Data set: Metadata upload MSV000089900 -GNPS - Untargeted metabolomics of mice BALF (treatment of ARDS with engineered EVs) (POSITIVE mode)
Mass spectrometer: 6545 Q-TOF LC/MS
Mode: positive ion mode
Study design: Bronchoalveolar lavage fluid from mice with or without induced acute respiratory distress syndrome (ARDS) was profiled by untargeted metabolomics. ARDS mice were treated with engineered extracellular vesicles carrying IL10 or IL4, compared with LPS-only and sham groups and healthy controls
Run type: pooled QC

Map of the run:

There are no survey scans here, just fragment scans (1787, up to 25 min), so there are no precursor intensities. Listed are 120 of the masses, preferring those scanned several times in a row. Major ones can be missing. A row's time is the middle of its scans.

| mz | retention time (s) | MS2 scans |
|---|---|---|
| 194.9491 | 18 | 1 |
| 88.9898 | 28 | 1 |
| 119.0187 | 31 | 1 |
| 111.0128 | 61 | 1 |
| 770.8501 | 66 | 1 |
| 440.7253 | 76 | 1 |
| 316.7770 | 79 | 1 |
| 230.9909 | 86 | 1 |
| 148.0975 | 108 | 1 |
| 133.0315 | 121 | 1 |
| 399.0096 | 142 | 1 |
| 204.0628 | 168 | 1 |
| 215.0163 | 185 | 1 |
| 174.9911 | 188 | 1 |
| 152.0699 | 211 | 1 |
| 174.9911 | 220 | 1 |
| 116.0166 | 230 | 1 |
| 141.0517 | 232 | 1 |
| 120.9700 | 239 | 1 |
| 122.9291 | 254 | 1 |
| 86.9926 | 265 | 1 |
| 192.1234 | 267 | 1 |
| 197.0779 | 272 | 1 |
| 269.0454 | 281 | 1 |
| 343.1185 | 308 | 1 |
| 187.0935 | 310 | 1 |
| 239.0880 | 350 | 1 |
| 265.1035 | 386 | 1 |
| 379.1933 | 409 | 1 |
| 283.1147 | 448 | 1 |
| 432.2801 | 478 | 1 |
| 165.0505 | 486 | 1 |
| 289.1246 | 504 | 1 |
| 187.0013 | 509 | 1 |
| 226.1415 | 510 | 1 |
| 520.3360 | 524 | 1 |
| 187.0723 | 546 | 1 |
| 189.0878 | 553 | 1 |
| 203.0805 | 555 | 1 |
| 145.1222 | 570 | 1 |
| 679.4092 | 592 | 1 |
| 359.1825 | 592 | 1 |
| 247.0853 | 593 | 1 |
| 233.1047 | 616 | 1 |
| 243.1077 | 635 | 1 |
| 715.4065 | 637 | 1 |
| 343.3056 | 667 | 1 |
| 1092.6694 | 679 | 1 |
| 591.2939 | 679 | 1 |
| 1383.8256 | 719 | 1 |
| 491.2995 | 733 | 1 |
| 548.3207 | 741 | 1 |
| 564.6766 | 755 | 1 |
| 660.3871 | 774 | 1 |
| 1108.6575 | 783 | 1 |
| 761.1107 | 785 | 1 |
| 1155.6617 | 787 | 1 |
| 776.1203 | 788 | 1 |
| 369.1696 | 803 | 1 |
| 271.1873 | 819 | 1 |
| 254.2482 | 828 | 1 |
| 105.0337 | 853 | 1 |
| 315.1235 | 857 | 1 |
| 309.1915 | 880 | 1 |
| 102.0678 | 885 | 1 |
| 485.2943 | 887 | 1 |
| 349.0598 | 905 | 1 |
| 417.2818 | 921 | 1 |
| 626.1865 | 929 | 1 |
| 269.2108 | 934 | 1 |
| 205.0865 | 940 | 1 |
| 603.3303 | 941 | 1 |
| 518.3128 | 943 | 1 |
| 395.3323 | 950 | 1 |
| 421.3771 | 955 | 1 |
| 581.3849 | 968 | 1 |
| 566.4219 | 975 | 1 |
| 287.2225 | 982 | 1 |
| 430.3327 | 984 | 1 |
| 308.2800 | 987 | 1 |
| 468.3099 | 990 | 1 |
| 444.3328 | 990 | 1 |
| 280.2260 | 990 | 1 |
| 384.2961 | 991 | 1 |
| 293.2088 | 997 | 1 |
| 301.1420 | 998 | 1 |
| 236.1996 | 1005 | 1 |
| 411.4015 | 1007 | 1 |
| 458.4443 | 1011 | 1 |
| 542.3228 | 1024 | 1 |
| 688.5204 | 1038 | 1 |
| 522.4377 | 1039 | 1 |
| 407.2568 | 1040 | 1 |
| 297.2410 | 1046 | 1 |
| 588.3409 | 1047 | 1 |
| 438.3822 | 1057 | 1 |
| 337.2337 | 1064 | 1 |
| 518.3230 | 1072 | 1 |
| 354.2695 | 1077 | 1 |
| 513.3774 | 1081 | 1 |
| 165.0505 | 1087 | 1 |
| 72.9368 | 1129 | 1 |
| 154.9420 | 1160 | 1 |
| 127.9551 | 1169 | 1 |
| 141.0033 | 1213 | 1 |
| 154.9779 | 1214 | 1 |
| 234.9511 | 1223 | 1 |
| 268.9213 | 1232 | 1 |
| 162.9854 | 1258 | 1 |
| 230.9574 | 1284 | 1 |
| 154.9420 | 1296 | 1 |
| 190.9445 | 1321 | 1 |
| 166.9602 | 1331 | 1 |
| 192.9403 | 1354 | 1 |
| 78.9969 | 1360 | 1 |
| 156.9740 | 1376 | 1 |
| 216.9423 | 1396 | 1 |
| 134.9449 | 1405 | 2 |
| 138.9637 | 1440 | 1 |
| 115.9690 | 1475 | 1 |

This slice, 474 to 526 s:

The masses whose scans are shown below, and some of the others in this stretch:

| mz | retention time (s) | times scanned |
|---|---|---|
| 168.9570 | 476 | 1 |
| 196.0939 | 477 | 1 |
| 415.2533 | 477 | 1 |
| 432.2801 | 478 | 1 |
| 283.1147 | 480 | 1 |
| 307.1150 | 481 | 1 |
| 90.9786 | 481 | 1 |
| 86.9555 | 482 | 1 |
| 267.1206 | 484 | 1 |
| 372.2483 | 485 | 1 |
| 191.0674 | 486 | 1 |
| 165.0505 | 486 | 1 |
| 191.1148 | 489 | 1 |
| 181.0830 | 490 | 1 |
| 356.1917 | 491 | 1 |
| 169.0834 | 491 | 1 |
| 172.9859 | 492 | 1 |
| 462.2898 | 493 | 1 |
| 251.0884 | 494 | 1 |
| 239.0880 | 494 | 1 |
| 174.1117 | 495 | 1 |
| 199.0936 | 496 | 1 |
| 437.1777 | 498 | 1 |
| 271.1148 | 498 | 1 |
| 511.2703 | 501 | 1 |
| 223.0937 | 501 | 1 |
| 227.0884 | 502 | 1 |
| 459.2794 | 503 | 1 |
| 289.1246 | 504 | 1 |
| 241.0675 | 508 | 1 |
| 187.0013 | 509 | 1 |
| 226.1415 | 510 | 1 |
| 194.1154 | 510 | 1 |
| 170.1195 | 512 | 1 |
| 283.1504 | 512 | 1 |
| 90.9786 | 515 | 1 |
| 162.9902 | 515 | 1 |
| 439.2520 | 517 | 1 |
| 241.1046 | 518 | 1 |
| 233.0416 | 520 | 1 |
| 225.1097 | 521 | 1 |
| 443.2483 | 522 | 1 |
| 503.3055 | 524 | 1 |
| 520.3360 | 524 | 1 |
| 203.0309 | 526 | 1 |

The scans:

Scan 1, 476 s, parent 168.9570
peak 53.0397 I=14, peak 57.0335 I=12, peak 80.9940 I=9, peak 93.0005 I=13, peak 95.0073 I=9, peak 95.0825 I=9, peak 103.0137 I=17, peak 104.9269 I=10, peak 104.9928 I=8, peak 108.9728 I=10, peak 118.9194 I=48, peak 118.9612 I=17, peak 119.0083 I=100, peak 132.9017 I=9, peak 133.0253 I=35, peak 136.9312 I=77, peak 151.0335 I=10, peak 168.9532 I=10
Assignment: Likely inorganic or metal-containing ion. A better scan would help confirm this.

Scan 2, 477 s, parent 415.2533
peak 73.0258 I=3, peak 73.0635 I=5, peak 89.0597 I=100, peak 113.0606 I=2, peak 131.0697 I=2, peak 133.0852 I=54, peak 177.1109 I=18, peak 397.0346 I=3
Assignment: C18H38O10, seen as [M+H]+; assigned to Nonaethylene glycol, OCCOCCOCCOCCOCCOCCOCCOCCOCCO. Class: Organooxygen compounds.
Annotated peaks: m/z 73.0635 C4H9O+ | m/z 89.0597 C4H9O2+ from *CCOCCO | m/z 133.0852 C6H13O3+ from *CCOCCOCCO | m/z 177.1109 C8H17O4+ from *CCOCCOCCOCCO
Candidates for C18H38O10 [M+H]+, with the chance of each: 0.90 Nonaethylene glycol, OCCOCCOCCOCCOCCOCCOCCOCCOCCO | 0.10 other

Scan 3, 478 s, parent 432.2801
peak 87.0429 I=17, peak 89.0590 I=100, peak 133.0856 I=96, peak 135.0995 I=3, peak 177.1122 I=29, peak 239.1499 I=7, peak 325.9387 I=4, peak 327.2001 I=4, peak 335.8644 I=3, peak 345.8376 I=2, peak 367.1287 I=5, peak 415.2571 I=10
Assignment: Comes out with scan 2, and together they fit one molecule, C18H38O10, as [M+H]+ there and [M+NH4]+ here. Likely Nonaethylene glycol, OCCOCCOCCOCCOCCOCCOCCOCCOCCO (C18H38O10, [M+NH4]+).
Annotated peaks: m/z 87.0429 C4H7O2+ | m/z 89.0590 C4H9O2+ from *CCOCCO | m/z 133.0856 C6H13O3+ from *CCOCCOCCO | m/z 177.1122 C8H17O4+ from *CCOCCOCCOCCO | m/z 239.1499 C10H23O6+ from *OCCOCCOCCOCCOCCO
Candidates for C18H38O10 [M+NH4]+, with the chance of each: 0.87 Nonaethylene glycol, OCCOCCOCCOCCOCCOCCOCCOCCOCCO | 0.13 other

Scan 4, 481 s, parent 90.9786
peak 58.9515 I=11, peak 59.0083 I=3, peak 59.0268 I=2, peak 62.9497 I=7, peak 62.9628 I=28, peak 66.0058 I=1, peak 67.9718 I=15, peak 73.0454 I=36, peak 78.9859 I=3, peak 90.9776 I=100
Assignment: Likely salt cluster ion.

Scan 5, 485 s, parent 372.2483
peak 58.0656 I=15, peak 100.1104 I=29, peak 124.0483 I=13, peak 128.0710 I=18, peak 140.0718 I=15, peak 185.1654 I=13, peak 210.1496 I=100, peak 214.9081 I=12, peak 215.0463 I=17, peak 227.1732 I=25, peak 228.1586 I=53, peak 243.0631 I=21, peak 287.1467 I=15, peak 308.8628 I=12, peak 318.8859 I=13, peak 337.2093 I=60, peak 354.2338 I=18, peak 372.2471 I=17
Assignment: Likely formula C18H33N3O5 ([M+H]+, ion C18H34N3O5+). Class: Fatty Acyls. A better scan would help confirm this.
Annotated peaks: m/z 58.0656 C3H8N+ | m/z 128.0710 C6H10NO2+ | m/z 185.1654 C10H21N2O+ (loss of C8H13NO4) | m/z 210.1496 C12H20NO2+ (loss of C6H14N2O3) | m/z 227.1732 C12H23N2O2+ (loss of C6H11NO3) | m/z 228.1586 C12H22NO3+ (loss of C6H12N2O2) | m/z 337.2093 C18H29N2O4+ (loss of H2O + NH3) | m/z 372.2471 C18H34N3O5+ precursor

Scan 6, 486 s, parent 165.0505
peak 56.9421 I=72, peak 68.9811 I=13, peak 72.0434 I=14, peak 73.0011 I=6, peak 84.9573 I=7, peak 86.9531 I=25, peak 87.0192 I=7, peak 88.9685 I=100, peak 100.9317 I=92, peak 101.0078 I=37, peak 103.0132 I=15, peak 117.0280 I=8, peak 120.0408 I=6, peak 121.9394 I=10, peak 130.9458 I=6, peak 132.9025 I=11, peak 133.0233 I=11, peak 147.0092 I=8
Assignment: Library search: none. No confident formula. Precursor loses CH4O to 133.0233.

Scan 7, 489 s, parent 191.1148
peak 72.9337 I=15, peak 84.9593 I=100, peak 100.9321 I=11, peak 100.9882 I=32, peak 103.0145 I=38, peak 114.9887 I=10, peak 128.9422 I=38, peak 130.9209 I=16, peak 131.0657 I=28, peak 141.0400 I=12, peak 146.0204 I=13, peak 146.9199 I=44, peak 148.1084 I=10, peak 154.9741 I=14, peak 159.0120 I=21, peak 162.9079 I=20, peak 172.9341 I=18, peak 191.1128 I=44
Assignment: Tentative composition C9H16N2NaO+. This ion alone may not settle the call. Some main peaks are unassigned, so the spectrum may be mixed.

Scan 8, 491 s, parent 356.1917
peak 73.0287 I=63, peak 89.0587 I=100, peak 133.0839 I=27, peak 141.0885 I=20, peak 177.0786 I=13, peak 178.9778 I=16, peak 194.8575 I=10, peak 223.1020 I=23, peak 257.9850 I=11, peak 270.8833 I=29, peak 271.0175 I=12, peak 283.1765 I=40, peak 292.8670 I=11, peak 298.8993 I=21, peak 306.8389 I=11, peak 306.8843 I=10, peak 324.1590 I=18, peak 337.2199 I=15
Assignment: Tentatively O=C(O)CCOCCOCCOCCOCCOCCC(=O)O (C14H26O9, [M+NH4]+).

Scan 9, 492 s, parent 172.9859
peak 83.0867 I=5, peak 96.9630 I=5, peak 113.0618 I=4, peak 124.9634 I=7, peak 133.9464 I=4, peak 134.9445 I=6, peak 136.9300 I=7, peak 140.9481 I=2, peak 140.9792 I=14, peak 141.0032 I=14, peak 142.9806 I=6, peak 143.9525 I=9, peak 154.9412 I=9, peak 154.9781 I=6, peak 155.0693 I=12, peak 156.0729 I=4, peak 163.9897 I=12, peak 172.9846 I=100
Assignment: Likely inorganic or metal-containing ion. A better scan would help confirm this.

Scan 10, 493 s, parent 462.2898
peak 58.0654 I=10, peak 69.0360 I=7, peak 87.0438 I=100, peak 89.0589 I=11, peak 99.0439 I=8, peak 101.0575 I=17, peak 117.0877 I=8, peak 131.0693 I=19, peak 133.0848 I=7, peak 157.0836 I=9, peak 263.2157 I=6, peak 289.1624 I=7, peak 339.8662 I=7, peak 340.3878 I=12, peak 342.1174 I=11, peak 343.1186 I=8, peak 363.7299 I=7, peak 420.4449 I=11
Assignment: Tentative composition C19H44NO11+. A better scan would help confirm this.
Annotated peaks: m/z 87.0438 C4H7O2+ | m/z 89.0589 C4H9O2+ | m/z 99.0439 C5H7O2+ | m/z 131.0693 C6H11O3+ | m/z 133.0848 C6H13O3+
Candidates for C19H40O11 [M+NH4]+, with the chance of each: 0.22 OCCOCCOCCOCCOCCOCCOCCOCCOCCOCO | 0.06 COC(O)COCCOCCOCCOCCOCCOCCOCCOCCO | 0.72 other

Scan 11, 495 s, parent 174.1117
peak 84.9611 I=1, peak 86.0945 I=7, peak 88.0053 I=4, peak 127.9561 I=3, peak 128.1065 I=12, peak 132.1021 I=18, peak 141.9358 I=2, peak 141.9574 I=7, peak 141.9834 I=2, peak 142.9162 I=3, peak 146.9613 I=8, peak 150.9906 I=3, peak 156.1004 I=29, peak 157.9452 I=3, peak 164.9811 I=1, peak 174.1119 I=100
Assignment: Likely formula C8H15NO3 ([M+H]+, ion C8H16NO3+). A better scan would help confirm this.
Annotated peaks: m/z 128.1065 C7H14NO+ (loss of CH2O2) | m/z 132.1021 C6H14NO2+ (loss of C2H2O) | m/z 156.1004 C8H14NO2+ (loss of H2O) | m/z 174.1119 C8H16NO3+ precursor
Candidates for C8H15NO3 [M+H]+, with the chance of each: 0.07 N-Acetyl-allo-isoleucine, CCC(C)C(NC(C)=O)C(=O)O | 0.03 N-acetyl-l-leucine, CC(=O)NC(CC(C)C)C(=O)O | 0.90 other

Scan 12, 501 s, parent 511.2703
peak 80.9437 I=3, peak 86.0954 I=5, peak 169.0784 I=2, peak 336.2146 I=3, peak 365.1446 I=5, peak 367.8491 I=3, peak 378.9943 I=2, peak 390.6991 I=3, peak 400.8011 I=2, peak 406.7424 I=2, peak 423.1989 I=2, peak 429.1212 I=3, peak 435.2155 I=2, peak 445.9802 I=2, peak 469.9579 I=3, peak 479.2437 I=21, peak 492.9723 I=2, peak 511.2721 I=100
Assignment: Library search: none. No confident formula. Precursor loses CH4O to 479.2437.

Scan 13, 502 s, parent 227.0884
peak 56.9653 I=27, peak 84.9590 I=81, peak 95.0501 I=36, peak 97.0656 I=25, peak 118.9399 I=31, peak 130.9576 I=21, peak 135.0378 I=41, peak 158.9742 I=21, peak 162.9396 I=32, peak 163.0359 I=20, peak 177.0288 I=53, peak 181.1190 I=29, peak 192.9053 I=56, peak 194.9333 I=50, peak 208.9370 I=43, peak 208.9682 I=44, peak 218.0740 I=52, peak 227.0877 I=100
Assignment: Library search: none. No confident formula.

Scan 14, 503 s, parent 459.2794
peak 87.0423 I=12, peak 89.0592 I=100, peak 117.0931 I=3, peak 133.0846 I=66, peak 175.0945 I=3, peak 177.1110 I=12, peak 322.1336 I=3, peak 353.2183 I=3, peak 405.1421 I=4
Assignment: Likely decaethylene glycol, OCCOCCOCCOCCOCCOCCOCCOCCOCCOCCO (C20H42O11, [M+H]+).
Annotated peaks: m/z 89.0592 C4H9O2+ from *CCOCCO | m/z 133.0846 C6H13O3+ from *CCOCCOCCO | m/z 177.1110 C8H17O4+ from *CCOCCOCCOCCO
Candidates for C20H42O11 [M+H]+, with the chance of each: 0.80 decaethylene glycol, OCCOCCOCCOCCOCCOCCOCCOCCOCCOCCO | 0.20 other

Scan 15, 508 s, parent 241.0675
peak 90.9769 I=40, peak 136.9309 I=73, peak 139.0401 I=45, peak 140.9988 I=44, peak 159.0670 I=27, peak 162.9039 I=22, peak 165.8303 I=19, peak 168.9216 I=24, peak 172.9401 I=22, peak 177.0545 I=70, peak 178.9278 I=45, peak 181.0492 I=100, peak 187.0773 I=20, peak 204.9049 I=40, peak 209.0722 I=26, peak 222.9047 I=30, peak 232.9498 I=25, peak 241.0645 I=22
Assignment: Ion formula C9H14NaO6+; adduct and structure open. A better scan would help confirm this. Some main peaks are unassigned, so the spectrum may be mixed.

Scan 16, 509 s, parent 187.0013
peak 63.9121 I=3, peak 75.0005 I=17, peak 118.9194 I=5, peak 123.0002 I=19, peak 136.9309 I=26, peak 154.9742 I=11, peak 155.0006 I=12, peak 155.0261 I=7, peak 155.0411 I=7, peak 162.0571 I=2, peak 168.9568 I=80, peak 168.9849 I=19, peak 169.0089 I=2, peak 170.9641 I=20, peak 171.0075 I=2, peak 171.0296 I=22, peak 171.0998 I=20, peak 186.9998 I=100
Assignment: Likely inorganic or metal-containing ion. A better scan would help confirm this.

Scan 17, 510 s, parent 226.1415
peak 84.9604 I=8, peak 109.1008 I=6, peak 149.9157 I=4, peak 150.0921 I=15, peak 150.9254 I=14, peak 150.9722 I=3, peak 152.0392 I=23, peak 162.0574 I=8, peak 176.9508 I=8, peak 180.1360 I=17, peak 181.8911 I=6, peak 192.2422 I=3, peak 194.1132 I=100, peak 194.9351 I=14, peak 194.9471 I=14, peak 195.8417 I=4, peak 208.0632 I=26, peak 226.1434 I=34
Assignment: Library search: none. No confident formula. Precursor loses CH4O to 194.1132, CH2O2 to 180.1360.

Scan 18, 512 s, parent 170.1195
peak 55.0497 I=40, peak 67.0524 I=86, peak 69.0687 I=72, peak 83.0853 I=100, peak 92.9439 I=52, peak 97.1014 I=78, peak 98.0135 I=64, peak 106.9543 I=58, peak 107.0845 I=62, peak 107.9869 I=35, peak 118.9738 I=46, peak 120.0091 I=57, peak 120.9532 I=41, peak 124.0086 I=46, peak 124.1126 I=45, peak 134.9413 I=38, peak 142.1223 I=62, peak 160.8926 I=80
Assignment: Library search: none. No confident formula. Precursor loses CH2O2 to 124.1126.

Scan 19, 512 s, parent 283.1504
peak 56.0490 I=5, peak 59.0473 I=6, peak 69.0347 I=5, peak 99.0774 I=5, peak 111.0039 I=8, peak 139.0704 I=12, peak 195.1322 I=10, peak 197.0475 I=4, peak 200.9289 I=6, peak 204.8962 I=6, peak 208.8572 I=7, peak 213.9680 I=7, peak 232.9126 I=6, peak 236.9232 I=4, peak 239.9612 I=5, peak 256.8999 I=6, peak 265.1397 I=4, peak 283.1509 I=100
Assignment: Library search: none. No confident formula. Precursor loses H2O to 265.1397.

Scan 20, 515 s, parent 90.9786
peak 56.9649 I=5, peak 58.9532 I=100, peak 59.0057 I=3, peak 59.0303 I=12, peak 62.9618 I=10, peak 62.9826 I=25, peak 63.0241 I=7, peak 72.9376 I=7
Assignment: Likely salt cluster ion.

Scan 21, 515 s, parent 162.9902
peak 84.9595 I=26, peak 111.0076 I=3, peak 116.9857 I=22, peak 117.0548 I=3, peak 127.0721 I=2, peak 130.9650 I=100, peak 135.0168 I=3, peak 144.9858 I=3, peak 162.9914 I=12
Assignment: Likely inorganic or metal-containing ion.

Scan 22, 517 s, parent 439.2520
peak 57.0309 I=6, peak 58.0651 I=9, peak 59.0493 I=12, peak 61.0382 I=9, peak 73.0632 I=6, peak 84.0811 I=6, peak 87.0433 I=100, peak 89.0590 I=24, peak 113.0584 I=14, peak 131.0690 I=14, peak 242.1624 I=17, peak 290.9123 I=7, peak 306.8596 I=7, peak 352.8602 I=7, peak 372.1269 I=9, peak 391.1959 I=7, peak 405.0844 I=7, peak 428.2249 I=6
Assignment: Likely formula C20H38O10 ([M+H]+, ion C20H39O10+). A better scan would help confirm this.
Annotated peaks: m/z 59.0493 C3H7O+ | m/z 87.0433 C4H7O2+ | m/z 89.0590 C4H9O2+ | m/z 113.0584 C6H9O2+ | m/z 131.0690 C6H11O3+ | m/z 391.1959 C18H31O9+
Candidates for C20H38O10 [M+H]+, with the chance of each: 0.05 C=C(C)C(=O)OCCOCCOCCOCCOCCOCCOCCOCCO | 0.04 C=COCCOCCOCCOCCOCCOCCOCCOCCOC(C)=O | 0.03 CC(=O)OCCOCCOCCOCCOCCOCCOCC1COC(C)(C)O1 (in silico) | 0.88 other

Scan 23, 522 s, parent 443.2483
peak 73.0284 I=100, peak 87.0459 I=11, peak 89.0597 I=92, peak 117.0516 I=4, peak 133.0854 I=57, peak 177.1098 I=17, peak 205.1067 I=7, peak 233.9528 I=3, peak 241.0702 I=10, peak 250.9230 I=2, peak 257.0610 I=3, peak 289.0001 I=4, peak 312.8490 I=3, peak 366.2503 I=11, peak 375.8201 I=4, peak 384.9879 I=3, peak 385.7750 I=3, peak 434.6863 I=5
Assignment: Likely formula C19H38O11 ([M+H]+, ion C19H39O11+).
Annotated peaks: m/z 73.0284 C3H5O2+ | m/z 89.0597 C4H9O2+ | m/z 133.0854 C6H13O3+ | m/z 205.1067 C9H17O5+ | m/z 241.0702 C11H13O6+
Candidates for C19H38O11 [M+H]+, with the chance of each: 0.17 O=COCCOCCOCCOCCOCCOCCOCCOCCOCCO (in silico) | 0.05 O=C(O)CCOCCOCCOCCOCCOCCOCCOCCOCCO | 0.78 other

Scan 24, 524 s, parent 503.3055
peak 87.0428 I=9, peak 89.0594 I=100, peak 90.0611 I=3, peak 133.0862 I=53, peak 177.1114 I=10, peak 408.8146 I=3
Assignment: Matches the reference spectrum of undecaethylene glycol. Formula C22H46O12, ion [M+H]+, structure OCCOCCOCCOCCOCCOCCOCCOCCOCCOCCOCCO.
Annotated peaks: m/z 87.0428 C4H7O2+ | m/z 89.0594 C4H9O2+ from *CCOCCO | m/z 133.0862 C6H13O3+ from *CCOCCOCCO | m/z 177.1114 C8H17O4+ from *CCOCCOCCOCCO

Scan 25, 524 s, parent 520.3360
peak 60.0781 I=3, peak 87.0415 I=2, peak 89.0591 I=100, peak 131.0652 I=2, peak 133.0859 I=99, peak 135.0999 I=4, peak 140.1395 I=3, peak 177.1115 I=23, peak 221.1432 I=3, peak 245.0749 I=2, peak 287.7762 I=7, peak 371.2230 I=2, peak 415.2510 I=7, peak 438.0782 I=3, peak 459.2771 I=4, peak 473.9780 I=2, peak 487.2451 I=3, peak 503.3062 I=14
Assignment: Elutes with scan 24, and the two masses fit one molecule, C22H46O12, as [M+H]+ there and [M+NH4]+ here. Formula C22H46O12, ion [M+NH4]+. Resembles undecaethylene glycol (O(CCOCCO)CCOCCOCCOCCOCCOCCOCCOCCOCCO) but not peak for peak; possibly an isomer.
Annotated peaks: m/z 89.0591 C4H9O2+ | m/z 133.0859 C6H13O3+ | m/z 177.1115 C8H17O4+ | m/z 503.3062 C22H47O12+ (loss of NH3)

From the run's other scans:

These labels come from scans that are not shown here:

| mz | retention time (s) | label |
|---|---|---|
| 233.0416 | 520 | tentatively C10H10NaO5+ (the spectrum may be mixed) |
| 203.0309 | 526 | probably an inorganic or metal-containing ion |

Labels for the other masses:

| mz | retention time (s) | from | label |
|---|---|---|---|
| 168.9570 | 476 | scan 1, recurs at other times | probably an inorganic or metal-containing ion (perhaps background, or a peak's tail) |
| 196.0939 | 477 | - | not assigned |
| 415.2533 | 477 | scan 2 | Nonaethylene glycol, C18H38O10 [M+H]+, usually a lab contaminant |
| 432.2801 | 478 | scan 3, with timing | probably [M+NH4]+ of the molecule that gives 415.2533 (Nonaethylene glycol), usually a lab contaminant |
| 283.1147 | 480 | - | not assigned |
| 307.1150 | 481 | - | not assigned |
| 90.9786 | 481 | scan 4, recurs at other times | probably a salt cluster ion (perhaps background, or a peak's tail) |
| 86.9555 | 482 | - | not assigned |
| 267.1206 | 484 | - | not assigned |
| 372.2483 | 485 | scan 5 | probably C18H33N3O5 [M+H]+ |
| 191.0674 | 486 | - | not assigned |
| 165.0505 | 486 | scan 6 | not assigned |
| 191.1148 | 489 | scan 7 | tentatively C9H16N2NaO+ (the spectrum may be mixed) |
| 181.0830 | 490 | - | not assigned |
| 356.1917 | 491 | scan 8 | tentatively O=C(O)CCOCCOCCOCCOCCOCCC(=O)O, C14H26O9 [M+NH4]+, usually a lab contaminant |
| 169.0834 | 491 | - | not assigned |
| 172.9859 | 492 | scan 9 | probably an inorganic or metal-containing ion |
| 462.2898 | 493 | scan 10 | tentatively C19H44NO11+ |
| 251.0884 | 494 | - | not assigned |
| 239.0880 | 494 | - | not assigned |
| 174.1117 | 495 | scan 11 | probably C8H15NO3 [M+H]+ |
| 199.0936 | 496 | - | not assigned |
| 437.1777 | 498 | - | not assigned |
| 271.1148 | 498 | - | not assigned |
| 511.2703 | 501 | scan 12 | not assigned |
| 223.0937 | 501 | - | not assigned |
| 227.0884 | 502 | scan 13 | not assigned |
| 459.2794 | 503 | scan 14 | likely decaethylene glycol, C20H42O11 [M+H]+, usually a lab contaminant |
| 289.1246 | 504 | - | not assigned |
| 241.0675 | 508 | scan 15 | probably C9H14NaO6+ (the spectrum may be mixed) |
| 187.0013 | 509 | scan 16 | probably an inorganic or metal-containing ion |
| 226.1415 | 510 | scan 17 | not assigned |
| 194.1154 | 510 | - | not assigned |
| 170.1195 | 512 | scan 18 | not assigned |
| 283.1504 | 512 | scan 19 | not assigned |
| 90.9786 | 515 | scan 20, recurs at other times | probably a salt cluster ion (perhaps background, or a peak's tail) |
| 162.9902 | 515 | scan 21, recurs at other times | probably an inorganic or metal-containing ion (perhaps background, or a peak's tail) |
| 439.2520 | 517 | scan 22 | probably C20H38O10 [M+H]+ |
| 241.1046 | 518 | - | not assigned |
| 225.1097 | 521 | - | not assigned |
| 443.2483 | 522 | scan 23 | probably C19H38O11 [M+H]+ |
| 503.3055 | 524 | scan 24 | putatively undecaethylene glycol, C22H46O12 [M+H]+, usually a lab contaminant |
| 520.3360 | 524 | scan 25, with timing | probably [M+NH4]+ of the molecule that gives 503.3055 (putatively undecaethylene glycol), usually a lab contaminant |

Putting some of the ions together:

- At 477 s, 2 masses probably come from one molecule, Nonaethylene glycol (C18H38O10), usually a lab contaminant: 415.2533 [M+H]+ and 432.2801 [M+NH4]+.
- At 524 s, 2 masses probably come from one molecule, putatively undecaethylene glycol (C22H46O12), usually a lab contaminant: 503.3055 [M+H]+ and 520.3360 [M+NH4]+.